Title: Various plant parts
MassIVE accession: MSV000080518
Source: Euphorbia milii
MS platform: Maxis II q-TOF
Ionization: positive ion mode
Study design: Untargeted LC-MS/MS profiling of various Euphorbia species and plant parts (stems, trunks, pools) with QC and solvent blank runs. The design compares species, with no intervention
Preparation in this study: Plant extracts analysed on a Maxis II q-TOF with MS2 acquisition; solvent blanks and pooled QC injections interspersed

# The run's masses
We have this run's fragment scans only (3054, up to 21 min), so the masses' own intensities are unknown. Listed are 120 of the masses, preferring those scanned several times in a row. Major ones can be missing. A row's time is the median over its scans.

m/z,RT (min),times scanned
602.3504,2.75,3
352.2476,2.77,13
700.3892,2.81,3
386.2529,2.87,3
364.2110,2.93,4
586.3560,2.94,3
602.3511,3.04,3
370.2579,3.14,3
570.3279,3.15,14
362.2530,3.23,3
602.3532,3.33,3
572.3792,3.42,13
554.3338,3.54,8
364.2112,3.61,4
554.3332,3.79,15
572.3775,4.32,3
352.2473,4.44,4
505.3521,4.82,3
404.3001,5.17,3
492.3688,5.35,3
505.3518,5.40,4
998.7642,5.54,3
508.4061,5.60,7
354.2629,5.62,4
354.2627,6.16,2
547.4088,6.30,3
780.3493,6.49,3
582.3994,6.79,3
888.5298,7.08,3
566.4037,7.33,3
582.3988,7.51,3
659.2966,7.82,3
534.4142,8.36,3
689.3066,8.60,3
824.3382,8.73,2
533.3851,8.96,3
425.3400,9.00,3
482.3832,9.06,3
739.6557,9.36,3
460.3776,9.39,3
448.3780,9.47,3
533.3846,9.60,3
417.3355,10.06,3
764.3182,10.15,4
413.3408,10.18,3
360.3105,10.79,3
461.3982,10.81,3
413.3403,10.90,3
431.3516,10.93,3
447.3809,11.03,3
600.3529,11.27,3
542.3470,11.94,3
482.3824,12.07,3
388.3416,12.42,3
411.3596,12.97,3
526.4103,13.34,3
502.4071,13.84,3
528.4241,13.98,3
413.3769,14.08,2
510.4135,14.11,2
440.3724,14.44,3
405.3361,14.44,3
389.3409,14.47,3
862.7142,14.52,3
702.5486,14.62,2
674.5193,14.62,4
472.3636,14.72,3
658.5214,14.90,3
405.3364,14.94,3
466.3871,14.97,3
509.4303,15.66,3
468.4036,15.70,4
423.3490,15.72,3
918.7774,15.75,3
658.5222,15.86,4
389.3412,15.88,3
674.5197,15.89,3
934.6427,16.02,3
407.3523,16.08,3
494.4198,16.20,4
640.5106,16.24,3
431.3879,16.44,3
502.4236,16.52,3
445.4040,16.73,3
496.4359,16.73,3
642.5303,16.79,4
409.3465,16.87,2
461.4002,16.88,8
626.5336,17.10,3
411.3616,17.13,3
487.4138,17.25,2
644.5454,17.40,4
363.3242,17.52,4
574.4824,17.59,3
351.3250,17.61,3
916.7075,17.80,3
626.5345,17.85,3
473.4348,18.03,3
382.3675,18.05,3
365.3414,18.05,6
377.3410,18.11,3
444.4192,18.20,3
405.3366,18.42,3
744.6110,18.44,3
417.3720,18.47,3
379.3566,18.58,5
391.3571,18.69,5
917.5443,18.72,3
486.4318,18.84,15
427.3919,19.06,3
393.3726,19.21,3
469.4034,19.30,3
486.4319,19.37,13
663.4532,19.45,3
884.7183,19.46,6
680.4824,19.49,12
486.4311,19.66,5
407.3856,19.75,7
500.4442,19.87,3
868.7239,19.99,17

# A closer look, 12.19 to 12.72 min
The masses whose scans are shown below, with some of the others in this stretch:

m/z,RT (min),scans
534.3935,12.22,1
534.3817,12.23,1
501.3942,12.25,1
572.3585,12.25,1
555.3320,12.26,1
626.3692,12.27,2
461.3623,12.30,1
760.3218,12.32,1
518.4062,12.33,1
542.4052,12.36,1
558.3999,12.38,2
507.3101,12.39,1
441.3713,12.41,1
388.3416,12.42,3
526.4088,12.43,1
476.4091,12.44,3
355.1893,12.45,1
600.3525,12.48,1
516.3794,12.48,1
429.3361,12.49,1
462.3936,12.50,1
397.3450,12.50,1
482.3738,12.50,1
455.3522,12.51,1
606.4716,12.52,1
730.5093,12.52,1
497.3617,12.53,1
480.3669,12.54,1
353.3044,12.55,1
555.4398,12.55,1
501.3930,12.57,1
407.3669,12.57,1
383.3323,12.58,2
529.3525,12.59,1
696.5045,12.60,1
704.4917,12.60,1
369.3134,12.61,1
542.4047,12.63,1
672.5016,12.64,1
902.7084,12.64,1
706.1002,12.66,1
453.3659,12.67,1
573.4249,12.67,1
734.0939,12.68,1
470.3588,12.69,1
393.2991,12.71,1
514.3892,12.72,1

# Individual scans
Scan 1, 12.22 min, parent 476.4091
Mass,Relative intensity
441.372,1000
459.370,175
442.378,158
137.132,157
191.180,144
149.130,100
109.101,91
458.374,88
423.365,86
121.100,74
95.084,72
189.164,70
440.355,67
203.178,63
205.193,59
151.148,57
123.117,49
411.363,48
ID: Ion C30H54NO3+, likely [M+NH4]+ of C30H50O3; structure open. Estimated probability 0.87.
Annotated peaks:
m/z 441.372 C30H49O2+ (loss of H2O + NH3)
m/z 423.365 C30H47O+ (loss of 2 H2O + NH3)
m/z 411.363 C29H47O+
m/z 205.193 C15H25+
m/z 203.178 C15H23+
m/z 191.180 C14H23+
m/z 189.164 C14H21+
m/z 151.148 C11H19+
m/z 137.132 C10H17+
m/z 123.117 C9H15+
m/z 109.101 C8H13+
m/z 95.084 C7H11+

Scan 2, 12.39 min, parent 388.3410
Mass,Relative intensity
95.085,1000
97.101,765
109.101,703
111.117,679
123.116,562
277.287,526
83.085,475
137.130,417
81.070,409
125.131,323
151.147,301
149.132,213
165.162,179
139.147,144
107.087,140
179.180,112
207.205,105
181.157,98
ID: Ion C22H46NO4+, likely [M+NH4]+ of C22H42O4; structure open. Estimated probability 0.98.
Annotated peaks:
m/z 277.287 C20H37+
m/z 181.157 C12H21O+
m/z 179.180 C13H23+
m/z 165.162 C12H21+
m/z 151.147 C11H19+
m/z 139.147 C10H19+
m/z 125.131 C9H17+
m/z 123.116 C9H15+
m/z 111.117 C8H15+
m/z 109.101 C8H13+
m/z 107.087 C8H11+
m/z 97.101 C7H13+
m/z 95.085 C7H11+
m/z 83.085 C6H11+
m/z 81.070 C6H9+

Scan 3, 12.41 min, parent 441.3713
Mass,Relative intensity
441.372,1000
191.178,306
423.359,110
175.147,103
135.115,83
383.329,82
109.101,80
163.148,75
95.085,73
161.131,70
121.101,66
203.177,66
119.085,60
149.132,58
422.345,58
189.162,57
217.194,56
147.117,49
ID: Composition C30H49O2+; not identified further. Estimated probability 1.00.
Annotated peaks:
m/z 441.372 precursor
m/z 423.359 C30H47O+ (loss of H2O)
m/z 383.329 C27H43O+ (loss of C3H6O)
m/z 217.194 C16H25+
m/z 203.177 C15H23+
m/z 191.178 C14H23+
m/z 189.162 C14H21+
m/z 175.147 C13H19+
m/z 163.148 C12H19+
m/z 147.117 C11H15+
m/z 135.115 C10H15+
m/z 119.085 C9H11+
m/z 109.101 C8H13+
m/z 95.085 C7H11+

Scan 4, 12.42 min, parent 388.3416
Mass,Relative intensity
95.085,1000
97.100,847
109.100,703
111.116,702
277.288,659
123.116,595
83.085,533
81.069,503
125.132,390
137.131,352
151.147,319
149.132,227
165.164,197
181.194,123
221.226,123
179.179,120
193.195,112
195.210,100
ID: Ion C22H46NO4+, likely [M+NH4]+ of C22H42O4; structure open. Estimated probability 0.99.
Annotated peaks:
m/z 277.288 C20H37+
m/z 195.210 C14H27+
m/z 193.195 C14H25+
m/z 181.194 C13H25+
m/z 179.179 C13H23+
m/z 165.164 C12H21+
m/z 151.147 C11H19+
m/z 137.131 C10H17+
m/z 125.132 C9H17+
m/z 123.116 C9H15+
m/z 111.116 C8H15+
m/z 109.100 C8H13+
m/z 97.100 C7H13+
m/z 95.085 C7H11+
m/z 83.085 C6H11+
m/z 81.069 C6H9+

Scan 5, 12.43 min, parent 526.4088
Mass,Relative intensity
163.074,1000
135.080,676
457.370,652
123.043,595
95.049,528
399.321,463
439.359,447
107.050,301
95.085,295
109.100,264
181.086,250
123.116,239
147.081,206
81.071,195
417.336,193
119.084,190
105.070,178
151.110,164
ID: Ion C30H56NO6+, likely [M+NH4]+ of C30H52O6; structure open. This scan alone may not settle the call. Estimated probability 0.84.
Annotated peaks:
m/z 417.336 C27H45O3+
m/z 399.321 C27H43O2+
m/z 181.086 C10H13O3+
m/z 163.074 C10H11O2+
m/z 151.110 C10H15O+
m/z 147.081 C10H11O+
m/z 135.080 C9H11O+
m/z 123.116 C9H15+
m/z 123.043 C7H7O2+
m/z 119.084 C9H11+
m/z 109.100 C8H13+
m/z 107.050 C7H7O+
m/z 105.070 C8H9+
m/z 95.085 C7H11+
m/z 95.049 C6H7O+
m/z 81.071 C6H9+

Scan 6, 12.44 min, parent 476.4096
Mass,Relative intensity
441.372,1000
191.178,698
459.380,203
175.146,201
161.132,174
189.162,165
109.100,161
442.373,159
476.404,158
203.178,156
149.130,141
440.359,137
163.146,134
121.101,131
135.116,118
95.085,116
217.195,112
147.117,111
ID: Ion C30H54NO3+, likely [M+NH4]+ of C30H50O3; structure open. Estimated probability 0.98.
Annotated peaks:
m/z 476.404 precursor
m/z 459.380 C30H51O3+ (loss of NH3)
m/z 441.372 C30H49O2+ (loss of H2O + NH3)
m/z 217.195 C16H25+
m/z 203.178 C15H23+
m/z 191.178 C14H23+
m/z 189.162 C14H21+
m/z 175.146 C13H19+
m/z 163.146 C12H19+
m/z 147.117 C11H15+
m/z 135.116 C10H15+
m/z 109.100 C8H13+
m/z 95.085 C7H11+

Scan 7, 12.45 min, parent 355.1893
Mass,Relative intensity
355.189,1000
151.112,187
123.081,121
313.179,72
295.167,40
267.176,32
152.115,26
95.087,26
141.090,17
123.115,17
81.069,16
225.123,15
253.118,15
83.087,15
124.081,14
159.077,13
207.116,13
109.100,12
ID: Best ion formula, uncertain: C22H27O4+. May be an in-source fragment. Estimated probability 0.66.
Annotated peaks:
m/z 355.189 precursor
m/z 313.179 C20H25O3+ (loss of C2H2O)
m/z 295.167 C20H23O2+ (loss of C2H4O2)
m/z 267.176 C19H23O+ (loss of C3H4O3)
m/z 207.116 C16H15+
m/z 151.112 C10H15O+
m/z 141.090 C8H13O2+
m/z 123.115 C9H15+
m/z 123.081 C8H11O+
m/z 109.100 C8H13+
m/z 95.087 C7H11+
m/z 83.087 C6H11+
m/z 81.069 C6H9+

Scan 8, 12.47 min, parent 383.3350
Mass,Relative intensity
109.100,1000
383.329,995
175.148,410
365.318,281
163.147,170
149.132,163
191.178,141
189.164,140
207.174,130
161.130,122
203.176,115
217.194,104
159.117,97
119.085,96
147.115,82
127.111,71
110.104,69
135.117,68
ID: Best ion formula, uncertain: C27H43O+. Estimated probability 0.79.
Annotated peaks:
m/z 383.329 precursor
m/z 365.318 C27H41+ (loss of H2O)
m/z 217.194 C16H25+
m/z 207.174 C14H23O+
m/z 191.178 C14H23+
m/z 189.164 C14H21+
m/z 175.148 C13H19+
m/z 163.147 C12H19+
m/z 159.117 C12H15+
m/z 147.115 C11H15+
m/z 135.117 C10H15+
m/z 127.111 C8H15O+
m/z 119.085 C9H11+
m/z 109.100 C8H13+

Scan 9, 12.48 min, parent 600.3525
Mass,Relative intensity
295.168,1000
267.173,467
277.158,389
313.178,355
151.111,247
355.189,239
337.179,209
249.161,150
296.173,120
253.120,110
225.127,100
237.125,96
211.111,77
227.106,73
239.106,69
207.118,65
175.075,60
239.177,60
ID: Ion C34H50NO8+, likely [M+NH4]+ of C34H46O8; structure open. Estimated probability 0.99. Class: Prenol lipids.
Annotated peaks:
m/z 355.189 C22H27O4+
m/z 337.179 C22H25O3+
m/z 313.178 C20H25O3+
m/z 295.168 C20H23O2+
m/z 277.158 C20H21O+
m/z 267.173 C19H23O+
m/z 253.120 C17H17O2+
m/z 249.161 C19H21+
m/z 239.177 C18H23+
m/z 239.106 C16H15O2+
m/z 237.125 C17H17O+
m/z 227.106 C15H15O2+
m/z 225.127 C16H17O+
m/z 211.111 C15H15O+
m/z 207.118 C16H15+
m/z 175.075 C11H11O2+
m/z 151.111 C10H15O+

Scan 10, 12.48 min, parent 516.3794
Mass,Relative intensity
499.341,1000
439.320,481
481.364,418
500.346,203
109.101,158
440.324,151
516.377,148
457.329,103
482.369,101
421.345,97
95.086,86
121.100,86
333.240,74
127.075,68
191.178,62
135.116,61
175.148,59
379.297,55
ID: By mass alone: 95.086 C7H11+. Formula candidates: C30H50N3O4+, score 0.44.

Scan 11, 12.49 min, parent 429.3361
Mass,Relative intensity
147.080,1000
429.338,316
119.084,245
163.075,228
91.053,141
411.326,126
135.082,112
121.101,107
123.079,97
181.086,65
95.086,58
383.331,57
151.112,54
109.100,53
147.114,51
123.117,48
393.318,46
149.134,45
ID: Best ion formula, uncertain: C28H45O3+. Estimated probability 0.90.
Annotated peaks:
m/z 429.338 precursor
m/z 411.326 C28H43O2+ (loss of H2O)
m/z 393.318 C28H41O+ (loss of 2 H2O)
m/z 383.331 C27H43O+ (loss of CH2O2)
m/z 181.086 C10H13O3+
m/z 163.075 C10H11O2+
m/z 151.112 C10H15O+
m/z 147.080 C10H11O+
m/z 135.082 C9H11O+
m/z 123.117 C9H15+
m/z 123.079 C8H11O+
m/z 119.084 C9H11+
m/z 109.100 C8H13+
m/z 95.086 C7H11+
m/z 91.053 C7H7+

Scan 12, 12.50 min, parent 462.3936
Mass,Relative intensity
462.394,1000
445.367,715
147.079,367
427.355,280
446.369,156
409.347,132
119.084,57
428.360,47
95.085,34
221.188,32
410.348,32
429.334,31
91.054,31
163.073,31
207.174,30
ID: Ion C29H52NO3+, likely [M+NH4]+ of C29H48O3; structure open. Estimated probability 0.86.
Annotated peaks:
m/z 462.394 precursor
m/z 445.367 C29H49O3+ (loss of NH3)
m/z 427.355 C29H47O2+ (loss of H2O + NH3)
m/z 409.347 C29H45O+ (loss of 2 H2O + NH3)
m/z 221.188 C15H25O+
m/z 207.174 C14H23O+
m/z 163.073 C10H11O2+
m/z 147.079 C10H11O+
m/z 119.084 C9H11+
m/z 95.085 C7H11+
m/z 91.054 C7H7+

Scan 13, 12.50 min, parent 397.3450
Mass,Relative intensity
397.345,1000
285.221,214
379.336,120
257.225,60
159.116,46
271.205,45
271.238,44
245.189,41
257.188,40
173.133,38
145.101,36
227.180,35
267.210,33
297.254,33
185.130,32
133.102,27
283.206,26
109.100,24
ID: Best ion formula, uncertain: C28H45O+. Estimated probability 0.88.
Annotated peaks:
m/z 397.345 precursor
m/z 379.336 C28H43+ (loss of H2O)
m/z 297.254 C22H33+
m/z 285.221 C20H29O+
m/z 283.206 C20H27O+
m/z 271.205 C19H27O+
m/z 267.210 C20H27+
m/z 257.225 C19H29+
m/z 257.188 C18H25O+
m/z 245.189 C17H25O+
m/z 227.180 C17H23+
m/z 185.130 C14H17+
m/z 173.133 C13H17+
m/z 159.116 C12H15+
m/z 145.101 C11H13+
m/z 109.100 C8H13+

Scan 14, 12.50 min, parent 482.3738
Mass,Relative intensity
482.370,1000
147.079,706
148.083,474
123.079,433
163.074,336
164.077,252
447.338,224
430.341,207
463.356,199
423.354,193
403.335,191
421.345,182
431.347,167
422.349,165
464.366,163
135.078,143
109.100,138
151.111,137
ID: Losses from the precursor: H2O to 464.366, H2O + NH3 to 447.338, C2H4O2 to 422.349.

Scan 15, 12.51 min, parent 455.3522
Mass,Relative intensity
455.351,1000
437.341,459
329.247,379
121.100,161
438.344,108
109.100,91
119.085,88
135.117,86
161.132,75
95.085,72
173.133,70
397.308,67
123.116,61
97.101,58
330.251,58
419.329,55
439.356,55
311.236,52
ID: Composition C30H47O3+; not identified further. Estimated probability 0.99.
Annotated peaks:
m/z 455.351 precursor
m/z 437.341 C30H45O2+ (loss of H2O)
m/z 419.329 C30H43O+ (loss of 2 H2O)
m/z 397.308 C27H41O2+ (loss of C3H6O)
m/z 329.247 C22H33O2+
m/z 311.236 C22H31O+
m/z 173.133 C13H17+
m/z 135.117 C10H15+
m/z 123.116 C9H15+
m/z 119.085 C9H11+
m/z 109.100 C8H13+
m/z 97.101 C7H13+
m/z 95.085 C7H11+

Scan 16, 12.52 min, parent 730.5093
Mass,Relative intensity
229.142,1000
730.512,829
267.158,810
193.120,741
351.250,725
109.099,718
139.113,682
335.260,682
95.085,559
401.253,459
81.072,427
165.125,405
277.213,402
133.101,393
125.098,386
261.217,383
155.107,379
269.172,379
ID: Composition C39H72NO11+; not identified further. Estimated probability 0.97.
Annotated peaks:
m/z 730.512 precursor
m/z 401.253 C21H37O7+
m/z 351.250 C21H35O4+
m/z 277.213 C18H29O2+
m/z 269.172 C15H25O4+
m/z 267.158 C15H23O4+
m/z 229.142 C12H21O4+
m/z 193.120 C12H17O2+
m/z 165.125 C11H17O+
m/z 155.107 C9H15O2+
m/z 139.113 C9H15O+
m/z 109.099 C8H13+
m/z 95.085 C7H11+

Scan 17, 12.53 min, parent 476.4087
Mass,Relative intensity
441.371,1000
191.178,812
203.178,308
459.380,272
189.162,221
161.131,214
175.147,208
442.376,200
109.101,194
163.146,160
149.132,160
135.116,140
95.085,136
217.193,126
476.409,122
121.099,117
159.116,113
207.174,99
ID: Composition C30H54NO3+; not identified further. Estimated probability 1.00.
Annotated peaks:
m/z 476.409 precursor
m/z 459.380 C30H51O3+ (loss of NH3)
m/z 441.371 C30H49O2+ (loss of H2O + NH3)
m/z 217.193 C16H25+
m/z 207.174 C14H23O+
m/z 203.178 C15H23+
m/z 191.178 C14H23+
m/z 189.162 C14H21+
m/z 175.147 C13H19+
m/z 163.146 C12H19+
m/z 159.116 C12H15+
m/z 135.116 C10H15+
m/z 109.101 C8H13+
m/z 95.085 C7H11+

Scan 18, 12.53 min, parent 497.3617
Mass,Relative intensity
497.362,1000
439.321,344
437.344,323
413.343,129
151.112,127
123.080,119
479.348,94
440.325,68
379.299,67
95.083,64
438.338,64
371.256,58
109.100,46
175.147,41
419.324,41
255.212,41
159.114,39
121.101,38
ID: Best ion formula, uncertain: C32H49O4+. This scan alone may not settle the call. Estimated probability 0.82.
Annotated peaks:
m/z 497.362 precursor
m/z 479.348 C32H47O3+ (loss of H2O)
m/z 439.321 C29H43O3+ (loss of C3H6O)
m/z 437.344 C30H45O2+ (loss of C2H4O2)
m/z 413.343 C28H45O2+ (loss of C4H4O2)
m/z 379.299 C27H39O+
m/z 371.256 C24H35O3+
m/z 255.212 C19H27+
m/z 175.147 C13H19+
m/z 151.112 C10H15O+
m/z 123.080 C8H11O+
m/z 109.100 C8H13+

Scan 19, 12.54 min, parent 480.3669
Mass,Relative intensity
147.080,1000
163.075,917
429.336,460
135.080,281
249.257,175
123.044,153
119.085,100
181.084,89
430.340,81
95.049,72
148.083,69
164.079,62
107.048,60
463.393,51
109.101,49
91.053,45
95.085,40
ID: Formula candidates: C28H50NO5+, score 0.64. Under C28H50NO5+: assigned product ions: 249.257 C18H33+, 181.084 C10H13O3+, 163.075 C10H11O2+, 147.080 C10H11O+, 135.080 C9H11O+, 123.044 C7H7O2+, 119.085 C9H11+, 109.101 C8H13+, 107.048 C7H7O+, 95.085 C7H11+, 95.049 C6H7O+, 91.053 C7H7+.

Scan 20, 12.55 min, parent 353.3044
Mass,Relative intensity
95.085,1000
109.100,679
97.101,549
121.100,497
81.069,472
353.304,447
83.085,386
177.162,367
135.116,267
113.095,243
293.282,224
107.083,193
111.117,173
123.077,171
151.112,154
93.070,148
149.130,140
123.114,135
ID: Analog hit: Lactobacillic acid | CCCCCCC1CC1CCCCCCCCCC(=O)O | [M+H]+ | delta +56.0262 | +C3H4O. Formula C22H40O3, [M+H]+. The formula is firmer than the structure.
Annotated peaks:
m/z 353.304 precursor
m/z 293.282 C20H37O+ (loss of C2H4O2)
m/z 177.162 C13H21+
m/z 151.112 C10H15O+
m/z 135.116 C10H15+
m/z 111.117 C8H15+
m/z 109.100 C8H13+
m/z 97.101 C7H13+
m/z 95.085 C7H11+
m/z 93.070 C7H9+
m/z 83.085 C6H11+
m/z 81.069 C6H9+

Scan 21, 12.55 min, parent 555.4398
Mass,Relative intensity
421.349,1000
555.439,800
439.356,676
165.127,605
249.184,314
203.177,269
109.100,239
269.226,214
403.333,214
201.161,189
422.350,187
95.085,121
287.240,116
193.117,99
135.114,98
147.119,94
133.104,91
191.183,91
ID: Best ion formula, uncertain: C36H59O4+. Estimated probability 0.76.
Annotated peaks:
m/z 555.439 precursor
m/z 439.356 C30H47O2+
m/z 421.349 C30H45O+
m/z 287.240 C20H31O+
m/z 269.226 C20H29+
m/z 249.184 C16H25O2+
m/z 203.177 C15H23+
m/z 201.161 C15H21+
m/z 165.127 C11H17O+
m/z 109.100 C8H13+
m/z 95.085 C7H11+

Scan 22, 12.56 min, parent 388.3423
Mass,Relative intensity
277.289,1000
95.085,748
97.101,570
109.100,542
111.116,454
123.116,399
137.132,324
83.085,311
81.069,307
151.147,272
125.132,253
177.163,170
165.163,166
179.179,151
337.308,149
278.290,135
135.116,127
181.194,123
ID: Ion C22H46NO4+, likely [M+NH4]+ of C22H42O4; structure open. Estimated probability 0.99.
Annotated peaks:
m/z 277.289 C20H37+
m/z 181.194 C13H25+
m/z 179.179 C13H23+
m/z 177.163 C13H21+
m/z 165.163 C12H21+
m/z 151.147 C11H19+
m/z 137.132 C10H17+
m/z 135.116 C10H15+
m/z 125.132 C9H17+
m/z 123.116 C9H15+
m/z 111.116 C8H15+
m/z 109.100 C8H13+
m/z 97.101 C7H13+
m/z 95.085 C7H11+
m/z 83.085 C6H11+
m/z 81.069 C6H9+

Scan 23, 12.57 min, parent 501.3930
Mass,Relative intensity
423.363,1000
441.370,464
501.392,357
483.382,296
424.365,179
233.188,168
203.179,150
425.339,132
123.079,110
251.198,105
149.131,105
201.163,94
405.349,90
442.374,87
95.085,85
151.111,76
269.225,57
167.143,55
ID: Composition C32H53O4+; not identified further. Estimated probability 1.00. Class: Prenol lipids.
Annotated peaks:
m/z 501.392 precursor
m/z 483.382 C32H51O3+ (loss of H2O)
m/z 441.370 C30H49O2+ (loss of C2H4O2)
m/z 425.339 C29H45O2+ (loss of C3H8O2)
m/z 423.363 C30H47O+ (loss of C2H6O3)
m/z 405.349 C30H45+
m/z 269.225 C20H29+
m/z 251.198 C16H27O2+
m/z 233.188 C16H25O+
m/z 203.179 C15H23+
m/z 201.163 C15H21+
m/z 167.143 C11H19O+
m/z 151.111 C10H15O+
m/z 123.079 C8H11O+
m/z 95.085 C7H11+

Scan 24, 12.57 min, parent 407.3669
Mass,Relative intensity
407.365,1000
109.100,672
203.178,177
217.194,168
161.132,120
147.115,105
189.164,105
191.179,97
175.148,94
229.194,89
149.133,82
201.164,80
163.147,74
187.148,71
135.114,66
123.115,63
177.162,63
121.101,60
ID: Ion C30H47+, likely [M+H-2H2O]+ of C30H50O2; structure open. This scan alone may not settle the call. Estimated probability 0.73.
Annotated peaks:
m/z 407.365 precursor
m/z 229.194 C17H25+
m/z 217.194 C16H25+
m/z 203.178 C15H23+
m/z 201.164 C15H21+
m/z 191.179 C14H23+
m/z 189.164 C14H21+
m/z 187.148 C14H19+
m/z 177.162 C13H21+
m/z 175.148 C13H19+
m/z 163.147 C12H19+
m/z 147.115 C11H15+
m/z 123.115 C9H15+
m/z 109.100 C8H13+

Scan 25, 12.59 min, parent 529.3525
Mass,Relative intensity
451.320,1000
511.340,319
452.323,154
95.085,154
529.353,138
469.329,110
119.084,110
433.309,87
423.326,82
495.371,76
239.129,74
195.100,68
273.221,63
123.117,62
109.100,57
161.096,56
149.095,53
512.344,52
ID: Composition C32H49O6+; not identified further. Estimated probability 0.94.
Annotated peaks:
m/z 529.353 precursor
m/z 511.340 C32H47O5+ (loss of H2O)
m/z 469.329 C30H45O4+ (loss of C2H4O2)
m/z 451.320 C30H43O3+ (loss of C2H6O3)
m/z 433.309 C30H41O2+
m/z 423.326 C29H43O2+
m/z 273.221 C19H29O+
m/z 239.129 C13H19O4+
m/z 195.100 C11H15O3+
m/z 161.096 C11H13O+
m/z 149.095 C10H13O+
m/z 123.117 C9H15+
m/z 119.084 C9H11+
m/z 109.100 C8H13+
m/z 95.085 C7H11+

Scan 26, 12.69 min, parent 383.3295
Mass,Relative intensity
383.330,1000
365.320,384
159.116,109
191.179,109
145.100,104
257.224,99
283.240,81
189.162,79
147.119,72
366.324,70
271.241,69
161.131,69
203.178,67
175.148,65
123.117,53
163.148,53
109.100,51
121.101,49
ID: Composition C27H43O+; not identified further. Estimated probability 1.00.
Annotated peaks:
m/z 383.330 precursor
m/z 365.320 C27H41+ (loss of H2O)
m/z 283.240 C21H31+
m/z 271.241 C20H31+
m/z 257.224 C19H29+
m/z 203.178 C15H23+
m/z 191.179 C14H23+
m/z 189.162 C14H21+
m/z 175.148 C13H19+
m/z 163.148 C12H19+
m/z 159.116 C12H15+
m/z 145.100 C11H13+
m/z 123.117 C9H15+
m/z 109.100 C8H13+

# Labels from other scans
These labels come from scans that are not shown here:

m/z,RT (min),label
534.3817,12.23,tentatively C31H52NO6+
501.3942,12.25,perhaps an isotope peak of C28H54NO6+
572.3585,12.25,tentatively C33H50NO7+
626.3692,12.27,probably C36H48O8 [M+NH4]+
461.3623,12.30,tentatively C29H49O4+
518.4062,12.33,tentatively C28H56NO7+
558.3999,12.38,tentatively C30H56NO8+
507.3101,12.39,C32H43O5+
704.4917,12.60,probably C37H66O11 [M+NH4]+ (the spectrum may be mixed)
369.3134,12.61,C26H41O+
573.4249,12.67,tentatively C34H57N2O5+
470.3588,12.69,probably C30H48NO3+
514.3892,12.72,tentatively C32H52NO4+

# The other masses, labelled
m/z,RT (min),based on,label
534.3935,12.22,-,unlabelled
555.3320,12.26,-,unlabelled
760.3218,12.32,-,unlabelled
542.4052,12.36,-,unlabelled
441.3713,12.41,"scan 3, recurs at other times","C30H49O2+ (perhaps background, or a peak's tail)"
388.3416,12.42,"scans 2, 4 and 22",probably C22H42O4 [M+NH4]+
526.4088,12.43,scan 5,probably C30H52O6 [M+NH4]+
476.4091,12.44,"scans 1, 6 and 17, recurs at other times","probably C30H50O3 [M+NH4]+ (perhaps background, or a peak's tail)"
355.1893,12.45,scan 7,tentatively C22H27O4+
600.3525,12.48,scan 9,probably C34H46O8 [M+NH4]+
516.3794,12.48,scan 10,unlabelled
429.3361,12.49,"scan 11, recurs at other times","tentatively C28H45O3+ (perhaps background, or a peak's tail)"
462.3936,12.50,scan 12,probably C29H48O3 [M+NH4]+
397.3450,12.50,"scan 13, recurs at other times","tentatively C28H45O+ (perhaps background, or a peak's tail)"
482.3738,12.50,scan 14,unlabelled
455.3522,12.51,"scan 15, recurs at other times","C30H47O3+ (perhaps background, or a peak's tail)"
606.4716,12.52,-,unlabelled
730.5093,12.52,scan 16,C39H72NO11+
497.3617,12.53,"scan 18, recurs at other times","tentatively C32H49O4+ (perhaps background, or a peak's tail)"
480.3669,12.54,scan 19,unlabelled
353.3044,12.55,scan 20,probably C22H40O3 [M+H]+
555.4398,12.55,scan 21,tentatively C36H59O4+
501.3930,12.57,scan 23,C32H53O4+
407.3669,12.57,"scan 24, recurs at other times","probably C30H50O2 [M+H-2H2O]+ (perhaps background, or a peak's tail)"
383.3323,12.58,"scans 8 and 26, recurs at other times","tentatively C27H43O+ (perhaps background, or a peak's tail)"
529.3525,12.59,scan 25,C32H49O6+
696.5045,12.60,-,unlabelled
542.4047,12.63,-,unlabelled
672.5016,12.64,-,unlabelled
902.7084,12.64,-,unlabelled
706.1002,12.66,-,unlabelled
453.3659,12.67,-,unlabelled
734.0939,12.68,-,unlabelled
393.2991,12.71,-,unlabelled